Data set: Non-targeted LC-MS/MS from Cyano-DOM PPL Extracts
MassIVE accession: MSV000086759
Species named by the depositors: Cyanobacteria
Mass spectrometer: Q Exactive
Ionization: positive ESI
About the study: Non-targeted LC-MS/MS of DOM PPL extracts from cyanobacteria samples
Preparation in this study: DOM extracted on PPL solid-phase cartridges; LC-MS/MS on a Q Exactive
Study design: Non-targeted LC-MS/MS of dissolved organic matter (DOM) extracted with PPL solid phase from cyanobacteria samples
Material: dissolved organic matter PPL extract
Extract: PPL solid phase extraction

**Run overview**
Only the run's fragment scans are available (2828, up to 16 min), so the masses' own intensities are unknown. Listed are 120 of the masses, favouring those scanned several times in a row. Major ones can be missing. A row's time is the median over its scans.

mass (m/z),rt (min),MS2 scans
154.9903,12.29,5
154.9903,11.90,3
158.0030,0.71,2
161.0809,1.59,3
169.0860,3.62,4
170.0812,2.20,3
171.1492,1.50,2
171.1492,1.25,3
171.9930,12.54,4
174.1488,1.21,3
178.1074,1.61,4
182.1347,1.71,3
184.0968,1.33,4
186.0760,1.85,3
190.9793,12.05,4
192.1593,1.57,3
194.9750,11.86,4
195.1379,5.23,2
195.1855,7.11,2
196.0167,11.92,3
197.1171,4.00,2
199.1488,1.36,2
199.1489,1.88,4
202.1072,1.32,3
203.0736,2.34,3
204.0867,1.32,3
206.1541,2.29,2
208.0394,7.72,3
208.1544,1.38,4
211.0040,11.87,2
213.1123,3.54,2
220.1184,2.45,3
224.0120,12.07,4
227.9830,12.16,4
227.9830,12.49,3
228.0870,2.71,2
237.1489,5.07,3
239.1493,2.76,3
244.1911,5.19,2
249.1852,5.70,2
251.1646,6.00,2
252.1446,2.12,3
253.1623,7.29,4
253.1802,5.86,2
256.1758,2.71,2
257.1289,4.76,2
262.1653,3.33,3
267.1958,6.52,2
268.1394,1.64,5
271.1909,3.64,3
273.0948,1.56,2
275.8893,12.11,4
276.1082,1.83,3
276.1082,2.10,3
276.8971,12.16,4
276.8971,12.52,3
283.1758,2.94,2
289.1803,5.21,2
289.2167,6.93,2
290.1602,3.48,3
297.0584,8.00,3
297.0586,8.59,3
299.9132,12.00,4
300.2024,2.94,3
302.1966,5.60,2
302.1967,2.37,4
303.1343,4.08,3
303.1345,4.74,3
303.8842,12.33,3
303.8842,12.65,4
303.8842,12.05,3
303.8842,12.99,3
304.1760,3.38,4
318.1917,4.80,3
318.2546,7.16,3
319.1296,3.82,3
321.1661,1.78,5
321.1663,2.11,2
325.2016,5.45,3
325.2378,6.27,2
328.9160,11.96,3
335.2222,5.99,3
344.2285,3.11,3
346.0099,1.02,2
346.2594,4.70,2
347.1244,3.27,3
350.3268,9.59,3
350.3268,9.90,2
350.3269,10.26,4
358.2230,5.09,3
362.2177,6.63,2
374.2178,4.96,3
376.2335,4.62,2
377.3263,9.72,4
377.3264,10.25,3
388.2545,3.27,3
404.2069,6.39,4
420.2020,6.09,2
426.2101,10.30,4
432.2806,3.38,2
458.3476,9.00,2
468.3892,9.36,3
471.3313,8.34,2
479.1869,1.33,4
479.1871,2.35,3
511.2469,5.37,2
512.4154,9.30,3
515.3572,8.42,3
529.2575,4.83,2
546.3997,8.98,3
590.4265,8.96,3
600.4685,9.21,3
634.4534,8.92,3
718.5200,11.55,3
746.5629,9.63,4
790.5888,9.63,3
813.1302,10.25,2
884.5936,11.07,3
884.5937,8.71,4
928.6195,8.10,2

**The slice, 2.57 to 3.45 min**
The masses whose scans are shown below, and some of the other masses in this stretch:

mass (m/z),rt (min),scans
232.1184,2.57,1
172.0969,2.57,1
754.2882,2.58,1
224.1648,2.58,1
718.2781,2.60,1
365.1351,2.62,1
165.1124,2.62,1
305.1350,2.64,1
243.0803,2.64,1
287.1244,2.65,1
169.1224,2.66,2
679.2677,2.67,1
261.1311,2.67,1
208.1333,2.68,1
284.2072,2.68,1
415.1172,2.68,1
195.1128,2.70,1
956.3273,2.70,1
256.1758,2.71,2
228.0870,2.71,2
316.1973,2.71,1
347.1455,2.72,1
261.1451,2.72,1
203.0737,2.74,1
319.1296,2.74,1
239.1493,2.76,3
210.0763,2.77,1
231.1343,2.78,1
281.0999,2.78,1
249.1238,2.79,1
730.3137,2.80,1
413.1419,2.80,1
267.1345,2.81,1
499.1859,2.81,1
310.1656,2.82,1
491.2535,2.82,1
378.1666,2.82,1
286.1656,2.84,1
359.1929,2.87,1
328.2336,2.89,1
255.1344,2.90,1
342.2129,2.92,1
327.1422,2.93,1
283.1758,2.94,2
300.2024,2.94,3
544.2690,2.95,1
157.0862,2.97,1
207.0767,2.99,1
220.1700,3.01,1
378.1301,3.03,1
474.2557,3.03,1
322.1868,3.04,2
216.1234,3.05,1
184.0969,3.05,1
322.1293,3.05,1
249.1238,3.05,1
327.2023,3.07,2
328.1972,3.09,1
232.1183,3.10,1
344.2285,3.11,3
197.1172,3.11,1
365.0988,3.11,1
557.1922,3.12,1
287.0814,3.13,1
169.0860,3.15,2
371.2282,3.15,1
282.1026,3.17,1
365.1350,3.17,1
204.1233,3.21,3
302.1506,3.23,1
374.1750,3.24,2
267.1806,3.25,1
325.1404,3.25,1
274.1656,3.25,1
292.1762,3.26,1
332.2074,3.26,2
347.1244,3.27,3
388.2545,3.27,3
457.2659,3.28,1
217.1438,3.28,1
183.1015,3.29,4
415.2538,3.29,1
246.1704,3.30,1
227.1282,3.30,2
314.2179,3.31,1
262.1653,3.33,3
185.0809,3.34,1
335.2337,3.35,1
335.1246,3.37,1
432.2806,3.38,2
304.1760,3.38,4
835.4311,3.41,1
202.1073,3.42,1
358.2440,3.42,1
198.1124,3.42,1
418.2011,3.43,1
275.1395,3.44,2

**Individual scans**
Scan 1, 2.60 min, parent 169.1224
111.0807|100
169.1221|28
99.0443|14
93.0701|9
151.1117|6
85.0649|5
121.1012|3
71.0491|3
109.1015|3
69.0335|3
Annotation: The ion is C10H17O2+.
Peaks: 169.1221 precursor | 151.1117 C10H15O+ | 111.0807 C7H11O+ | 99.0443 C5H7O2+ | 93.0701 C7H9+ | 85.0649 C5H9O+

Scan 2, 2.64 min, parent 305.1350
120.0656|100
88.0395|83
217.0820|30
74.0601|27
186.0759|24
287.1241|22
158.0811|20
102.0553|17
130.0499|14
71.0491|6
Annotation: Ion C12H21N2O7+, likely [M+H]+ of C12H20N2O7; structure open. Likely class: Carboxylic acids and derivatives.
Chance of each structure for C12H20N2O7 [M+H]+: CCCC(=O)NC(CC(=O)O)C(=O)NC(C(=O)O)C(C)O (in silico): 0.08 | CC(C)C(=O)NC(CC(=O)O)C(=O)NC(C(=O)O)C(C)O (in silico): 0.04 | something else: 0.88
Peaks: 287.1241 C12H19N2O6+ | 217.0820 C8H13N2O5+ | 186.0759 C8H12NO4+ | 158.0811 C7H12NO3+ | 130.0499 C5H8NO3+ | 120.0656 C4H10NO3+ | 102.0553 C4H8NO2+ | 88.0395 C3H6NO2+ | 74.0601 C3H8NO+ | 71.0491 C4H7O+

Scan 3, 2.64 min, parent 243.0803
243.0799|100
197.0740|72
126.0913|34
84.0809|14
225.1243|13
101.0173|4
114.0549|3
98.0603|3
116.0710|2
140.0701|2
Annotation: The ion is C10H15N2O3S+.
Peaks: 243.0799 precursor | 197.0740 C9H13N2OS+ | 126.0913 C7H12NO+ | 101.0173 C3H5N2S+ | 84.0809 C5H10N+

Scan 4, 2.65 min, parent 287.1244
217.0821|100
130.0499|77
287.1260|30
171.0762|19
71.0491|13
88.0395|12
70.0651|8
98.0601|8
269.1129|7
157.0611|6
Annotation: Comes out with scan 2, and the two masses fit one molecule, C12H20N2O7, as [M+H]+ there and [M+H-H2O]+ here. The ion is then C12H19N2O6+.
Peaks: 287.1260 precursor | 269.1129 C12H17N2O5+ | 217.0821 C8H13N2O5+ | 171.0762 C7H11N2O3+ | 157.0611 C6H9N2O3+ | 130.0499 C5H8NO3+ | 98.0601 C5H8NO+ | 88.0395 C3H6NO2+ | 71.0491 C4H7O+ | 70.0651 C4H8N+

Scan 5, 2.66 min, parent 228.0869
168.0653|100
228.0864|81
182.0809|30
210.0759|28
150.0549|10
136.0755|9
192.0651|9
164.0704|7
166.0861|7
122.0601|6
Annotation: The ion is C10H14NO5+.
Peaks: 228.0864 precursor | 210.0759 C10H12NO4+ | 192.0651 C10H10NO3+ | 182.0809 C9H12NO3+ | 168.0653 C8H10NO3+ | 166.0861 C9H12NO2+ | 164.0704 C9H10NO2+ | 150.0549 C8H8NO2+ | 136.0755 C8H10NO+ | 122.0601 C7H8NO+

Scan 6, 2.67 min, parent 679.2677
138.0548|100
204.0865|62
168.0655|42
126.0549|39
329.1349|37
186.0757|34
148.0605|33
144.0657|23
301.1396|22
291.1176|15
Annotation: [M+H]+ of (NAG)(anNAM)-Ae (C27H42N4O16); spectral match. CC(=O)NC1C(OC2C3COC(O3)C(NC(C)=O)C2OC(C)C(=O)NC(C)C(=O)NC(CCC(=O)O)C(=O)O)OC(CO)C(O)C1O Stereochemistry is not determined. Belongs to Carboxylic acids and derivatives.
Peaks: 329.1349 C14H21N2O7+ | 301.1396 C13H21N2O6+ | 204.0865 C8H14NO5+ HexNAc oxonium | 186.0757 C8H12NO4+ | 168.0655 C8H10NO3+ | 148.0605 C5H10NO4+ (*NC(CCC(=O)O)C(=O)O) | 144.0657 C6H10NO3+ | 138.0548 C7H8NO2+ | 126.0549 C6H8NO2+

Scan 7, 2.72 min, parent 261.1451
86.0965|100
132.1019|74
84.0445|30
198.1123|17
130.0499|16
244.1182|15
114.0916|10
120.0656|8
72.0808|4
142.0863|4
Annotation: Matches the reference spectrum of gamma-Glutamylleucine. Formula C11H20N2O5, ion [M+H]+, structure CC(C)CC(NC(=O)CCC(N)C(=O)O)C(=O)O. Regioisomers cannot be ruled out by MS2. Class: Organic acids and derivatives > Carboxylic acids and derivatives.
Peaks: 244.1182 C11H18NO5+ | 198.1123 C10H16NO3+ | 132.1019 C6H14NO2+ | 130.0499 C5H8NO3+ | 86.0965 C5H12N+ | 84.0445 C4H6NO+

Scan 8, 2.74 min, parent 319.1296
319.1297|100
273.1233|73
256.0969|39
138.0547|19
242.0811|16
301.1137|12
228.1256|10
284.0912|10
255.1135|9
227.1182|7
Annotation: The ion is C16H19N2O5+.
Peaks: 319.1297 precursor | 284.0912 C16H14NO4+ | 273.1233 C15H17N2O3+ | 256.0969 C15H14NO3+ | 255.1135 C15H15N2O2+ | 242.0811 C14H12NO3+ | 228.1256 C14H16N2O+• | 227.1182 C14H15N2O+ | 138.0547 C7H8NO2+

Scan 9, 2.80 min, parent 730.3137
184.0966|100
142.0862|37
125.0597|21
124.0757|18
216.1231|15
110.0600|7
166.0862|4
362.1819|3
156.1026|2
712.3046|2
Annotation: The ion is C30H52NO19+. Likely class: Organooxygen compounds.
Peaks: 216.1231 C10H18NO4+ | 184.0966 C9H14NO3+ | 142.0862 C7H12NO2+ | 125.0597 C7H9O2+ | 124.0757 C7H10NO+ | 110.0600 C6H8NO+

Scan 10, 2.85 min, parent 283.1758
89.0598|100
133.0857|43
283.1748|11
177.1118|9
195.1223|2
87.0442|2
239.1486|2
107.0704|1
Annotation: C12H26O7, seen as [M+H]+. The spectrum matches Hexaethylene glycol, OCCOCCOCCOCCOCCOCCO (MSI level 2). Belongs to Organic oxygen compounds > Organooxygen compounds.
Peaks: 283.1748 precursor | 239.1486 C10H23O6+ | 195.1223 C8H19O5+ (*OCCOCCOCCOCCO) | 177.1118 C8H17O4+ (*CCOCCOCCOCCO) | 133.0857 C6H13O3+ (*CCOCCOCCO) | 89.0598 C4H9O2+ (*CCOCCO) | 87.0442 C4H7O2+

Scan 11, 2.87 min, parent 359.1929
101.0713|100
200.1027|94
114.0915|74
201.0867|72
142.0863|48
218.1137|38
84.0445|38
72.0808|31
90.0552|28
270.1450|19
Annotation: Ion C15H27N4O6+, likely [M+H]+ of C15H26N4O6; structure open.
Chance of each structure for C15H26N4O6 [M+H]+: CC(=O)NC(C(=O)NC(CCC(N)=O)C(=O)NC(C)C(=O)O)C(C)C (in silico): 0.13 | something else: 0.87
Peaks: 270.1450 C12H20N3O4+ | 218.1137 C8H16N3O4+ | 201.0867 C8H13N2O4+ | 200.1027 C8H14N3O3+ | 142.0863 C7H12NO2+ | 114.0915 C6H12NO+ | 101.0713 C4H9N2O+ | 90.0552 C3H8NO2+ | 84.0445 C4H6NO+ | 72.0808 C4H10N+

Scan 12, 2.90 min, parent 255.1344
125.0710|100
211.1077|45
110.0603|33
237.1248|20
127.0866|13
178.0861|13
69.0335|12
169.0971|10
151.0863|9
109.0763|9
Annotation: The ion is C12H19N2O4+.
Peaks: 237.1248 C12H17N2O3+ | 211.1077 C10H15N2O3+ | 178.0861 C10H12NO2+ | 169.0971 C8H13N2O2+ | 151.0863 C8H11N2O+ | 127.0866 C6H11N2O+ | 125.0710 C6H9N2O+ | 110.0603 C6H8NO+ | 109.0763 C6H9N2+ | 69.0335 C4H5O+

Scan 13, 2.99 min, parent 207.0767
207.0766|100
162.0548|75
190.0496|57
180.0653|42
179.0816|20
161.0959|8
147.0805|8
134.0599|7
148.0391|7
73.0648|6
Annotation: The ion is C10H11N2O3+.
Peaks: 207.0766 precursor | 190.0496 C10H8NO3+ | 180.0653 C9H10NO3+ | 179.0816 C9H11N2O2+ | 162.0548 C9H8NO2+ | 148.0391 C8H6NO2+ | 134.0599 C8H8NO+

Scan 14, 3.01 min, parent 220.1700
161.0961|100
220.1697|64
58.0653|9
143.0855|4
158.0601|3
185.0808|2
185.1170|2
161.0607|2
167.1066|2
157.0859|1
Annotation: Ion formula probably C14H22NO+.
Peaks: 220.1697 precursor | 161.0961 C11H13O+ | 58.0653 C3H8N+

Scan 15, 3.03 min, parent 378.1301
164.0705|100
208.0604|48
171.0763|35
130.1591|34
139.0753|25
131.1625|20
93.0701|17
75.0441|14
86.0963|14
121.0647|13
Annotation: Tentative formulas, best first: C17H20N3O7+, score 0.89. If right, neutral C17H19N3O7, [M+H]+. Assuming C17H20N3O7+: fragment formulas: 208.0604 C10H10NO4+, 171.0763 C7H11N2O3+, 164.0705 C9H10NO2+, 139.0753 C8H11O2+, 121.0647 C8H9O+, 93.0701 C7H9+, 86.0963 C5H12N+, 75.0441 C3H7O2+.

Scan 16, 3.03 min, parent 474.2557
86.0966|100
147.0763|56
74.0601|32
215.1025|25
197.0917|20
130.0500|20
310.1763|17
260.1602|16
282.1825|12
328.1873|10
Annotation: Ion C20H36N5O8+, likely [M+H]+ of C20H35N5O8; structure open.
Peaks: 328.1873 C15H26N3O5+ | 310.1763 C15H24N3O4+ | 260.1602 C11H22N3O4+ | 215.1025 C9H15N2O4+ | 197.0917 C9H13N2O3+ | 147.0763 C5H11N2O3+ | 130.0500 C5H8NO3+ | 86.0966 C5H12N+ | 74.0601 C3H8NO+

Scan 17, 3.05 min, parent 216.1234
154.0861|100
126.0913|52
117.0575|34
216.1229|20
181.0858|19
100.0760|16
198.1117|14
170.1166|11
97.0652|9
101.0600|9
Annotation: Ion C10H18NO4+, likely [M+H]+ of C10H17NO4; structure open.
Peaks: 216.1229 precursor | 198.1117 C10H16NO3+ | 181.0858 C10H13O3+ | 154.0861 C8H12NO2+ | 126.0913 C7H12NO+ | 117.0575 C8H7N+• | 101.0600 C5H9O2+ | 100.0760 C5H10NO+ | 97.0652 C6H9O+

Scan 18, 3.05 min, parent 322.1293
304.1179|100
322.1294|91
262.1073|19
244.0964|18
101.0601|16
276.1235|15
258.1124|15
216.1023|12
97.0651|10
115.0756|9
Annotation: Ion C16H20NO6+, likely [M+H]+ of C16H19NO6; structure open.
Peaks: 322.1294 precursor | 304.1179 C16H18NO5+ | 276.1235 C15H18NO4+ | 262.1073 C14H16NO4+ | 258.1124 C15H16NO3+ | 244.0964 C14H14NO3+ | 216.1023 C13H14NO2+ | 115.0756 C6H11O2+ | 101.0601 C5H9O2+ | 97.0651 C6H9O+

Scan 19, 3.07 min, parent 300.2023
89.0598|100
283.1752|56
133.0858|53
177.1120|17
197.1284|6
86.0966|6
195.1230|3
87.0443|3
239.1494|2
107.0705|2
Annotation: This mass peaks at the same time as that of scan 10, and the two masses fit one molecule, C12H26O7, as [M+H]+ there and [M+NH4]+ here. [M+NH4]+ of C12H26O7: Hexaethylene glycol, OCCOCCOCCOCCOCCOCCO. Likely class: Organooxygen compounds.
Chance of each structure for C12H26O7 [M+NH4]+: Hexaethylene glycol, OCCOCCOCCOCCOCCOCCO: 0.94 | something else: 0.06
Peaks: 283.1752 C12H27O7+ | 133.0858 C6H13O3+ (*CCOCCOCCO) | 89.0598 C4H9O2+ (*CCOCCO)

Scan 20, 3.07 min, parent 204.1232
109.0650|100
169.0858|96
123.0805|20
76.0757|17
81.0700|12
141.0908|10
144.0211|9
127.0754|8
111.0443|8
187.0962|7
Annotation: The ion is C9H18NO4+.
Peaks: 187.0962 C9H15O4+ | 169.0858 C9H13O3+ | 141.0908 C8H13O2+ | 127.0754 C7H11O2+ | 123.0805 C8H11O+ | 111.0443 C6H7O2+ | 109.0650 C7H9O+ | 81.0700 C6H9+

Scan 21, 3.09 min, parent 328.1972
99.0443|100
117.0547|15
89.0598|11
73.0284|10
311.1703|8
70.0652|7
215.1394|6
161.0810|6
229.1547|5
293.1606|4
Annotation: Tentatively O=C(O)CCOCCOCCOCCOCCOCCO (C13H26O8, [M+NH4]+). Likely class: Carboxylic acids and derivatives.
Chance of each structure for C13H26O8 [M+NH4]+: O=C(O)CCOCCOCCOCCOCCOCCO: 0.57 | something else: 0.43
Peaks: 311.1703 C13H27O8+ | 293.1606 C13H25O7+ | 161.0810 C7H13O4+ | 117.0547 C5H9O3+ | 99.0443 C5H7O2+ | 89.0598 C4H9O2+ | 73.0284 C3H5O2+

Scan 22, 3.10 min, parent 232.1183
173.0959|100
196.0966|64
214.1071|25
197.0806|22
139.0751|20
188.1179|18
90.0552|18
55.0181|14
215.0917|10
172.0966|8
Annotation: Ion formula probably C10H18NO5+.
Peaks: 215.0917 C10H15O5+ | 214.1071 C10H16NO4+ | 197.0806 C10H13O4+ | 196.0966 C10H14NO3+ | 172.0966 C8H14NO3+ | 139.0751 C8H11O2+ | 90.0552 C3H8NO2+ | 55.0181 C3H3O+

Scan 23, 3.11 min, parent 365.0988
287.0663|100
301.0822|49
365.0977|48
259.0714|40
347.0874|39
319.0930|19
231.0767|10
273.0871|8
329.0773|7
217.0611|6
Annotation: Ion C16H17N2O8+, likely [M+H]+ of C16H16N2O8; structure open.
Peaks: 365.0977 precursor | 347.0874 C16H15N2O7+ | 329.0773 C16H13N2O6+ | 319.0930 C15H15N2O6+ | 301.0822 C15H13N2O5+ | 287.0663 C14H11N2O5+ | 273.0871 C14H13N2O4+ | 259.0714 C13H11N2O4+ | 231.0767 C12H11N2O3+ | 217.0611 C11H9N2O3+

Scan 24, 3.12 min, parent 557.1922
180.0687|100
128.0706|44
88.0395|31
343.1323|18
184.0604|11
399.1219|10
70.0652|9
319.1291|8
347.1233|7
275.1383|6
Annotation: By mass alone: 88.0395 C3H6NO2+, 70.0652 C4H8N+.

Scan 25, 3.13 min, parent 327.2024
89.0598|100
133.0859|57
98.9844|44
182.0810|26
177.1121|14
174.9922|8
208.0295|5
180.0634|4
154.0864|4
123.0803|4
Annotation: [M+H]+ of C14H30O8: heptaethylene glycol, OCCOCCOCCOCCOCCOCCOCCO. Likely class: Organooxygen compounds.
Chance of each structure for C14H30O8 [M+H]+: heptaethylene glycol, OCCOCCOCCOCCOCCOCCOCCO: 0.91 | something else: 0.09
Peaks: 177.1121 C8H17O4+ (*CCOCCOCCOCCO) | 133.0859 C6H13O3+ (*CCOCCOCCO) | 89.0598 C4H9O2+ (*CCOCCO)

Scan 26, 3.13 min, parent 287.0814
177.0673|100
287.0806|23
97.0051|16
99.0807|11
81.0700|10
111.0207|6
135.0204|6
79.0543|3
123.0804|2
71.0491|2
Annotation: [M+H]+ of C9H20O6P2, probably CCC1(COP(C)(=O)OC)COP(C)(=O)OC1. Likely class: Organooxygen compounds.
Chance of each structure for C9H20O6P2 [M+H]+: CCC1(COP(C)(=O)OC)COP(C)(=O)OC1: 0.78 | something else: 0.22
Peaks: 287.0806 precursor | 177.0673 C7H14O3P+ (*CC1(CC)COP(C)(=O)OC1) | 135.0204 C4H8O3P+ | 111.0207 C2H8O3P+ | 99.0807 C6H11O+ | 97.0051 CH6O3P+ | 81.0700 C6H9+

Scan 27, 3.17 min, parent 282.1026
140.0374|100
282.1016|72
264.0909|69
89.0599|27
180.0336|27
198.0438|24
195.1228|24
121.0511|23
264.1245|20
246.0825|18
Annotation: Ion C11H16N5O2S+, likely [M+H]+ of C11H15N5O2S; structure open.
Chance of each structure for C11H15N5O2S [M+H]+: CC(=CCNc1nc(S(C)=O)nc2nc[nH]c12)CO (in silico): 0.16 | something else: 0.84
Peaks: 282.1016 precursor | 264.0909 C11H14N5OS+ | 198.0438 C6H8N5OS+ | 180.0336 C6H6N5S+ | 121.0511 C5H5N4+

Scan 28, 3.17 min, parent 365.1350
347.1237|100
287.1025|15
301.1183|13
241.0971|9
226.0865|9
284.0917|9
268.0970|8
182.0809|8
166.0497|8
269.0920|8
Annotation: Ion C17H21N2O7+, likely [M+H]+ of C17H20N2O7; structure open.
Peaks: 347.1237 C17H19N2O6+ | 301.1183 C16H17N2O4+ | 287.1025 C15H15N2O4+ | 284.0917 C16H14NO4+ | 269.0920 C15H13N2O3+ | 268.0970 C16H14NO3+ | 241.0971 C14H13N2O2+ | 226.0865 C14H12NO2+ | 182.0809 C9H12NO3+ | 166.0497 C8H8NO3+

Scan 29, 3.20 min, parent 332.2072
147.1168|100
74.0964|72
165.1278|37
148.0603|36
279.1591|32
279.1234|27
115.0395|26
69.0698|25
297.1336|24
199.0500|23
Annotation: Ion formula probably C16H30NO6+.
Peaks: 279.1591 C16H23O4+ | 165.1278 C11H17O+ | 148.0603 C5H10NO4+ | 147.1168 C11H15+ | 115.0395 C5H7O3+ | 74.0964 C4H12N+ | 69.0698 C5H9+

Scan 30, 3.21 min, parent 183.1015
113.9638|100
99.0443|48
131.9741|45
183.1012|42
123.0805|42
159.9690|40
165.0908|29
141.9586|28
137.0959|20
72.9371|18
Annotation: Ion C10H15O3+, likely [M+H]+ of C10H14O3; structure open.

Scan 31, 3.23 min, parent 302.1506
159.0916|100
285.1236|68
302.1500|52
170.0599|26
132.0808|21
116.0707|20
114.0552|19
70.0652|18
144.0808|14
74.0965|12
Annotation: Level 3: C16H19N3O3 | [M+H]+ | trp-pro or isomer | NC(Cc1c[nH]c2ccccc12)C(=O)N1CCCC1C(=O)O. Compound class: Organic acids and derivatives / Carboxylic acids and derivatives.
Peaks: 302.1500 precursor | 285.1236 C16H17N2O3+ | 170.0599 C11H8NO+ | 159.0916 C10H11N2+ | 144.0808 C10H10N+ | 132.0808 C9H10N+

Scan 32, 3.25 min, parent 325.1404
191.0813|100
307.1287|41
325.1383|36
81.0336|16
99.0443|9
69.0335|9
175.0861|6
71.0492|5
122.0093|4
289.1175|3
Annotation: [M+H]+ of C15H20N2O6, probably Quinoxalinedione + 2Methyl +, Cc1cc2[nH]c(=O)c(=O)n(CC(O)C(O)C(O)CO)c2cc1C. Likely class: Diazanaphthalenes.
Chance of each structure for C15H20N2O6 [M+H]+: Quinoxalinedione + 2Methyl +, Cc1cc2[nH]c(=O)c(=O)n(CC(O)C(O)C(O)CO)c2cc1C: 0.84 | something else: 0.16
Peaks: 325.1383 precursor | 307.1287 C15H19N2O5+ | 191.0813 C10H11N2O2+ (*n1c(=O)c(=O)[nH]c2cc(C)c(C)cc21) | 175.0861 C10H11N2O+ | 122.0093 C2H4NO5+ | 99.0443 C5H7O2+ | 81.0336 C5H5O+ | 71.0492 C4H7O+ | 69.0335 C4H5O+

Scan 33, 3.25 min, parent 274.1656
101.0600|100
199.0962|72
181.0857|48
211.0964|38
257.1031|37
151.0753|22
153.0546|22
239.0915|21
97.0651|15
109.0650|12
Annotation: Ion formula probably C13H24NO5+.
Peaks: 211.0964 C11H15O4+ | 199.0962 C10H15O4+ | 181.0857 C10H13O3+ | 109.0650 C7H9O+ | 101.0600 C5H9O2+ | 97.0651 C6H9O+

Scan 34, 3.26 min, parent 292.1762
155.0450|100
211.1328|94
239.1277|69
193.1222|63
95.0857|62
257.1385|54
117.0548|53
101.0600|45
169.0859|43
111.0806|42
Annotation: Ion C13H26NO6+, likely [M+NH4]+ of C13H22O6; structure open.
Peaks: 257.1385 C13H21O5+ | 239.1277 C13H19O4+ | 211.1328 C12H19O3+ | 193.1222 C12H17O2+ | 117.0548 C5H9O3+ | 111.0806 C7H11O+ | 101.0600 C5H9O2+ | 95.0857 C7H11+

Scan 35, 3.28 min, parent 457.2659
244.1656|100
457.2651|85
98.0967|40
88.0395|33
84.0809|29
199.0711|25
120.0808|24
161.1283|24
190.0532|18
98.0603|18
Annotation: Ion C21H37N4O7+, likely [M+H]+ of C21H36N4O7; structure open. A better scan would help confirm this.
Peaks: 457.2651 precursor | 244.1656 C11H22N3O3+ | 199.0711 C8H11N2O4+ | 161.1283 C7H17N2O2+ | 120.0808 C8H10N+ | 98.0967 C6H12N+ | 98.0603 C5H8NO+ | 88.0395 C3H6NO2+ | 84.0809 C5H10N+

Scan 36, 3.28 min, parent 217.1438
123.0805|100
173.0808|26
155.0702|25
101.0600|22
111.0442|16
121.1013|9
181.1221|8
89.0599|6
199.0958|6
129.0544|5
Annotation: Ion C11H21O4+, likely [M+H]+ of C11H20O4; structure open.
Peaks: 181.1221 C11H17O2+ | 173.0808 C8H13O4+ | 155.0702 C8H11O3+ | 129.0544 C6H9O3+ | 123.0805 C8H11O+ | 121.1013 C9H13+ | 111.0442 C6H7O2+ | 101.0600 C5H9O2+ | 89.0599 C4H9O2+

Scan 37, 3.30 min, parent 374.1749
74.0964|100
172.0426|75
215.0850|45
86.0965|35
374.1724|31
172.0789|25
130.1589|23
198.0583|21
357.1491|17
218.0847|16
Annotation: The ion is C16H28N3O5S+. Likely class: Carboxylic acids and derivatives.
Peaks: 374.1724 precursor | 357.1491 C16H25N2O5S+ | 218.0847 C9H16NO3S+ | 215.0850 C9H15N2O2S+ | 198.0583 C9H12NO2S+ | 172.0789 C8H14NOS+ | 172.0426 C7H10NO2S+ | 130.1589 C8H20N+ | 86.0965 C5H12N+ | 74.0964 C4H12N+

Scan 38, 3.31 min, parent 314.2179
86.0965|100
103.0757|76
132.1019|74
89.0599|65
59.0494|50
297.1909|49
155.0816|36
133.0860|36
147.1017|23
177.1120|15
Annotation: The ion is C13H32NO7+. Likely class: Organooxygen compounds. A better scan would help confirm this.
Peaks: 297.1909 C13H29O7+ | 147.1017 C7H15O3+ | 133.0860 C6H13O3+ | 103.0757 C5H11O2+ | 89.0599 C4H9O2+ | 59.0494 C3H7O+

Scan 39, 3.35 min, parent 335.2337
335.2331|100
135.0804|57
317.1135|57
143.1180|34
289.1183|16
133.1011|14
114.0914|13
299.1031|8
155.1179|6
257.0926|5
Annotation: By mass alone: 133.1011 C10H13+.

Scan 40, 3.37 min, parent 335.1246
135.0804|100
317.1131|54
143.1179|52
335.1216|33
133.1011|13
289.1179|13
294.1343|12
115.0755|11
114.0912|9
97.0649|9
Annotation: Ion C16H19N2O6+, likely [M+H]+ of C16H18N2O6; structure open.
Peaks: 335.1216 precursor | 317.1131 C16H17N2O5+ | 289.1179 C15H17N2O4+ | 135.0804 C9H11O+ | 133.1011 C10H13+ | 115.0755 C6H11O2+ | 114.0912 C6H12NO+ | 97.0649 C6H9O+

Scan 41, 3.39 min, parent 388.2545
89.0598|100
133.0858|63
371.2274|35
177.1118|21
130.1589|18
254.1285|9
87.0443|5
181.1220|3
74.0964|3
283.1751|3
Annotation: [M+NH4]+ of C16H34O9, probably Octaethylene glycol, OCCOCCOCCOCCOCCOCCOCCOCCO. Likely class: Organooxygen compounds.
Chance of each structure for C16H34O9 [M+NH4]+: Octaethylene glycol, OCCOCCOCCOCCOCCOCCOCCOCCO: 0.88 | something else: 0.12
Peaks: 371.2274 C16H35O9+ | 177.1118 C8H17O4+ (*CCOCCOCCOCCO) | 133.0858 C6H13O3+ (*CCOCCOCCO) | 89.0598 C4H9O2+ (*CCOCCO) | 87.0443 C4H7O2+

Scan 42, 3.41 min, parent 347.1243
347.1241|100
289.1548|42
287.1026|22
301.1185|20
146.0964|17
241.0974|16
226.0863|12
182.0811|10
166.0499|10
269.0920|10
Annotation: Ion formula probably C17H19N2O6+.
Peaks: 347.1241 precursor | 301.1185 C16H17N2O4+ | 287.1026 C15H15N2O4+ | 269.0920 C15H13N2O3+ | 241.0974 C14H13N2O2+ | 226.0863 C14H12NO2+ | 182.0811 C9H12NO3+ | 166.0499 C8H8NO3+ | 146.0964 C10H12N+

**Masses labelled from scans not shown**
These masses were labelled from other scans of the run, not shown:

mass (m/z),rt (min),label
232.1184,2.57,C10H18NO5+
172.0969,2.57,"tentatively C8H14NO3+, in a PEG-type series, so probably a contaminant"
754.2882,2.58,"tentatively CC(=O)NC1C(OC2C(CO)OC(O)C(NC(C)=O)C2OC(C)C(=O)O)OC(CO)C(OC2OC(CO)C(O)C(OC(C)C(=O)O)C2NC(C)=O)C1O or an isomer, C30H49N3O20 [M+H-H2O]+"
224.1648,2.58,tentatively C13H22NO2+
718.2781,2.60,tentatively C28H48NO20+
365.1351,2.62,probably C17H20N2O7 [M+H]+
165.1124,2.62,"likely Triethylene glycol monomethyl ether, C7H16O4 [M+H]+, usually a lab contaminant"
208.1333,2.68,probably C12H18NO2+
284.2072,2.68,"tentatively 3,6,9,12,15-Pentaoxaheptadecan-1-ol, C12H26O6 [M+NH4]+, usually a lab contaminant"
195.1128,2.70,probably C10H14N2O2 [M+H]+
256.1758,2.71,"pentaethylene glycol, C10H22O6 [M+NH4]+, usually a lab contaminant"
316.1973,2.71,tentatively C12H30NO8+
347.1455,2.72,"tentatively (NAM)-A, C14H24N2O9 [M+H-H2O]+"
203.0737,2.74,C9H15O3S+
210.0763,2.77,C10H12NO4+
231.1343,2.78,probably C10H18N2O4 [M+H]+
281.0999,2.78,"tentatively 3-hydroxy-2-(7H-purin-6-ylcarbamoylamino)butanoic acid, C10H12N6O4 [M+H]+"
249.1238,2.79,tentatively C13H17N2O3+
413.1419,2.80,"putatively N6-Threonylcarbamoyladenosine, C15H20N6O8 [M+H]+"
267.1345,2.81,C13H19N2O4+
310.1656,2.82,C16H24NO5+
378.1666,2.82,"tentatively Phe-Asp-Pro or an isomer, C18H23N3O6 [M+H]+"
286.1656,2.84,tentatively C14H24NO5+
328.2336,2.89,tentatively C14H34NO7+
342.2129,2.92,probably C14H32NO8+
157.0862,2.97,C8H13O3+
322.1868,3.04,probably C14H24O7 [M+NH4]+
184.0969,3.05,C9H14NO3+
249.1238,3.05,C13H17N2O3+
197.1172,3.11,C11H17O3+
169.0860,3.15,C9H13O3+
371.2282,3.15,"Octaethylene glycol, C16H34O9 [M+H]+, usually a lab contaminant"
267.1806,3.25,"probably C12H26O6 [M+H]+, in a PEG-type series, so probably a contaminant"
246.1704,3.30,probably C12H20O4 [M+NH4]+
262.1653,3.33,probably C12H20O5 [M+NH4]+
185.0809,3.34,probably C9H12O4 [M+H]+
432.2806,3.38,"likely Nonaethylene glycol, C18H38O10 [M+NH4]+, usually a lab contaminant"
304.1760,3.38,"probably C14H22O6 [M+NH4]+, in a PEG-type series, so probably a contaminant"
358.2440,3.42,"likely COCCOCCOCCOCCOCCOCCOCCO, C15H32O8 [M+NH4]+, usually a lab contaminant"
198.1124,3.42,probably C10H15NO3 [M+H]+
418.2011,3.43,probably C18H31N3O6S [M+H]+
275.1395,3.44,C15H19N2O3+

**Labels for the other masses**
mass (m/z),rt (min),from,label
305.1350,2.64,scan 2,probably C12H20N2O7 [M+H]+
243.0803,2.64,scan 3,C10H15N2O3S+
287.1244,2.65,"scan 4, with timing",probably [M+H-H2O]+ of the molecule that gives 305.1350 (C12H20N2O7)
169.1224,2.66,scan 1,C10H17O2+
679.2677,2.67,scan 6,"putatively (NAG)(anNAM)-Ae, C27H42N4O16 [M+H]+"
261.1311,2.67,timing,"probably [M+Na]+ of the molecule that gives 256.1758 (pentaethylene glycol), usually a lab contaminant"
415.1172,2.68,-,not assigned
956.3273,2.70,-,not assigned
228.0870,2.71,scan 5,C10H14NO5+
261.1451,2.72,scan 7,"putatively gamma-Glutamylleucine or an isomer, C11H20N2O5 [M+H]+"
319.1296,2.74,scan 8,C16H19N2O5+
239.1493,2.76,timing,"probably [M+H]+ of the molecule that gives 256.1758 (pentaethylene glycol), usually a lab contaminant"
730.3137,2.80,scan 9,C30H52NO19+
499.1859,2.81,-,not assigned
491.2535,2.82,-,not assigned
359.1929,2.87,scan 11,probably C15H26N4O6 [M+H]+
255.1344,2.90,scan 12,C12H19N2O4+
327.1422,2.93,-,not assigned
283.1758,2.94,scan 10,"putatively Hexaethylene glycol, C12H26O7 [M+H]+, usually a lab contaminant"
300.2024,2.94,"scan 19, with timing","probably [M+NH4]+ of the molecule that gives 283.1758 (putatively Hexaethylene glycol), usually a lab contaminant"
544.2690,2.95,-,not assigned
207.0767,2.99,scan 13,C10H11N2O3+
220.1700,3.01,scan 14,tentatively C14H22NO+
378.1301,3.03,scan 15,not assigned
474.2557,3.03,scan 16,probably C20H35N5O8 [M+H]+
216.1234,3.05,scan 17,"probably C10H17NO4 [M+H]+, in a PEG-type series, so probably a contaminant"
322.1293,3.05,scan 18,probably C16H19NO6 [M+H]+
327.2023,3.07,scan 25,"heptaethylene glycol, C14H30O8 [M+H]+, usually a lab contaminant"
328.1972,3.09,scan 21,"tentatively O=C(O)CCOCCOCCOCCOCCOCCO, C13H26O8 [M+NH4]+, usually a lab contaminant"
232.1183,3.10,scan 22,tentatively C10H18NO5+
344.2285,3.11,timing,"probably [M+NH4]+ of the molecule that gives 327.2023 (heptaethylene glycol), usually a lab contaminant"
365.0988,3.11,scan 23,probably C16H16N2O8 [M+H]+
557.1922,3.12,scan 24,not assigned
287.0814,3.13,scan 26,"likely CCC1(COP(C)(=O)OC)COP(C)(=O)OC1, C9H20O6P2 [M+H]+, usually a lab contaminant"
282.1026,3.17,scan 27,probably C11H15N5O2S [M+H]+
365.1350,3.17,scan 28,probably C17H20N2O7 [M+H]+
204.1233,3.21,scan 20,C9H18NO4+
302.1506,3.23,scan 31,"tentatively trp-pro or an isomer, C16H19N3O3 [M+H]+"
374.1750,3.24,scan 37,C16H28N3O5S+
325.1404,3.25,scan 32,"likely Quinoxalinedione + 2Methyl +, C15H20N2O6 [M+H]+"
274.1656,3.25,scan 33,tentatively C13H24NO5+
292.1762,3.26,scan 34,probably C13H22O6 [M+NH4]+
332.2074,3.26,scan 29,tentatively C16H30NO6+
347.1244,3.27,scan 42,tentatively C17H19N2O6+
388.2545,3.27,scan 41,"likely Octaethylene glycol, C16H34O9 [M+NH4]+, usually a lab contaminant"
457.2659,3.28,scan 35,probably C21H36N4O7 [M+H]+
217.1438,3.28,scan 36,probably C11H20O4 [M+H]+
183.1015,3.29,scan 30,probably C10H14O3 [M+H]+
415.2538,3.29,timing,"probably [M+H]+ of the molecule that gives 432.2806 (likely Nonaethylene glycol), usually a lab contaminant"
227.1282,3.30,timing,probably [M+H-H2O]+ of the molecule that gives 262.1653 (C12H20O5)
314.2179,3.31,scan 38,probably C13H32NO7+
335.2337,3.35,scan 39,not assigned
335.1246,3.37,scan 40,probably C16H18N2O6 [M+H]+
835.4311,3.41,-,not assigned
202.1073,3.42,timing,probably [M+NH4]+ of the molecule that gives 185.0809 (C9H12O4)

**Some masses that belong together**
- At 2.64 min, 2 masses probably come from one molecule, C12H20N2O7: 305.1350 [M+H]+ and 287.1244 [M+H-H2O]+.
- At 2.71 min, 3 masses probably come from one molecule, pentaethylene glycol (C10H22O6), usually a lab contaminant: 256.1758 [M+NH4]+, 239.1493 [M+H]+ and 261.1311 [M+Na]+.
- At 2.94 min, 2 masses probably come from one molecule, putatively Hexaethylene glycol (C12H26O7), usually a lab contaminant: 283.1758 [M+H]+ and 300.2024 [M+NH4]+.
- At 3.07 min, 2 masses probably come from one molecule, heptaethylene glycol (C14H30O8), usually a lab contaminant: 327.2023 [M+H]+ and 344.2285 [M+NH4]+.
- At 3.33 min, 2 masses probably come from one molecule, C12H20O5: 262.1653 [M+NH4]+ and 227.1282 [M+H-H2O]+.
- At 3.34 min, 2 masses probably come from one molecule, C9H12O4: 185.0809 [M+H]+ and 202.1073 [M+NH4]+.
- At 3.38 min, 2 masses probably come from one molecule, likely Nonaethylene glycol (C18H38O10), usually a lab contaminant: 432.2806 [M+NH4]+ and 415.2538 [M+H]+.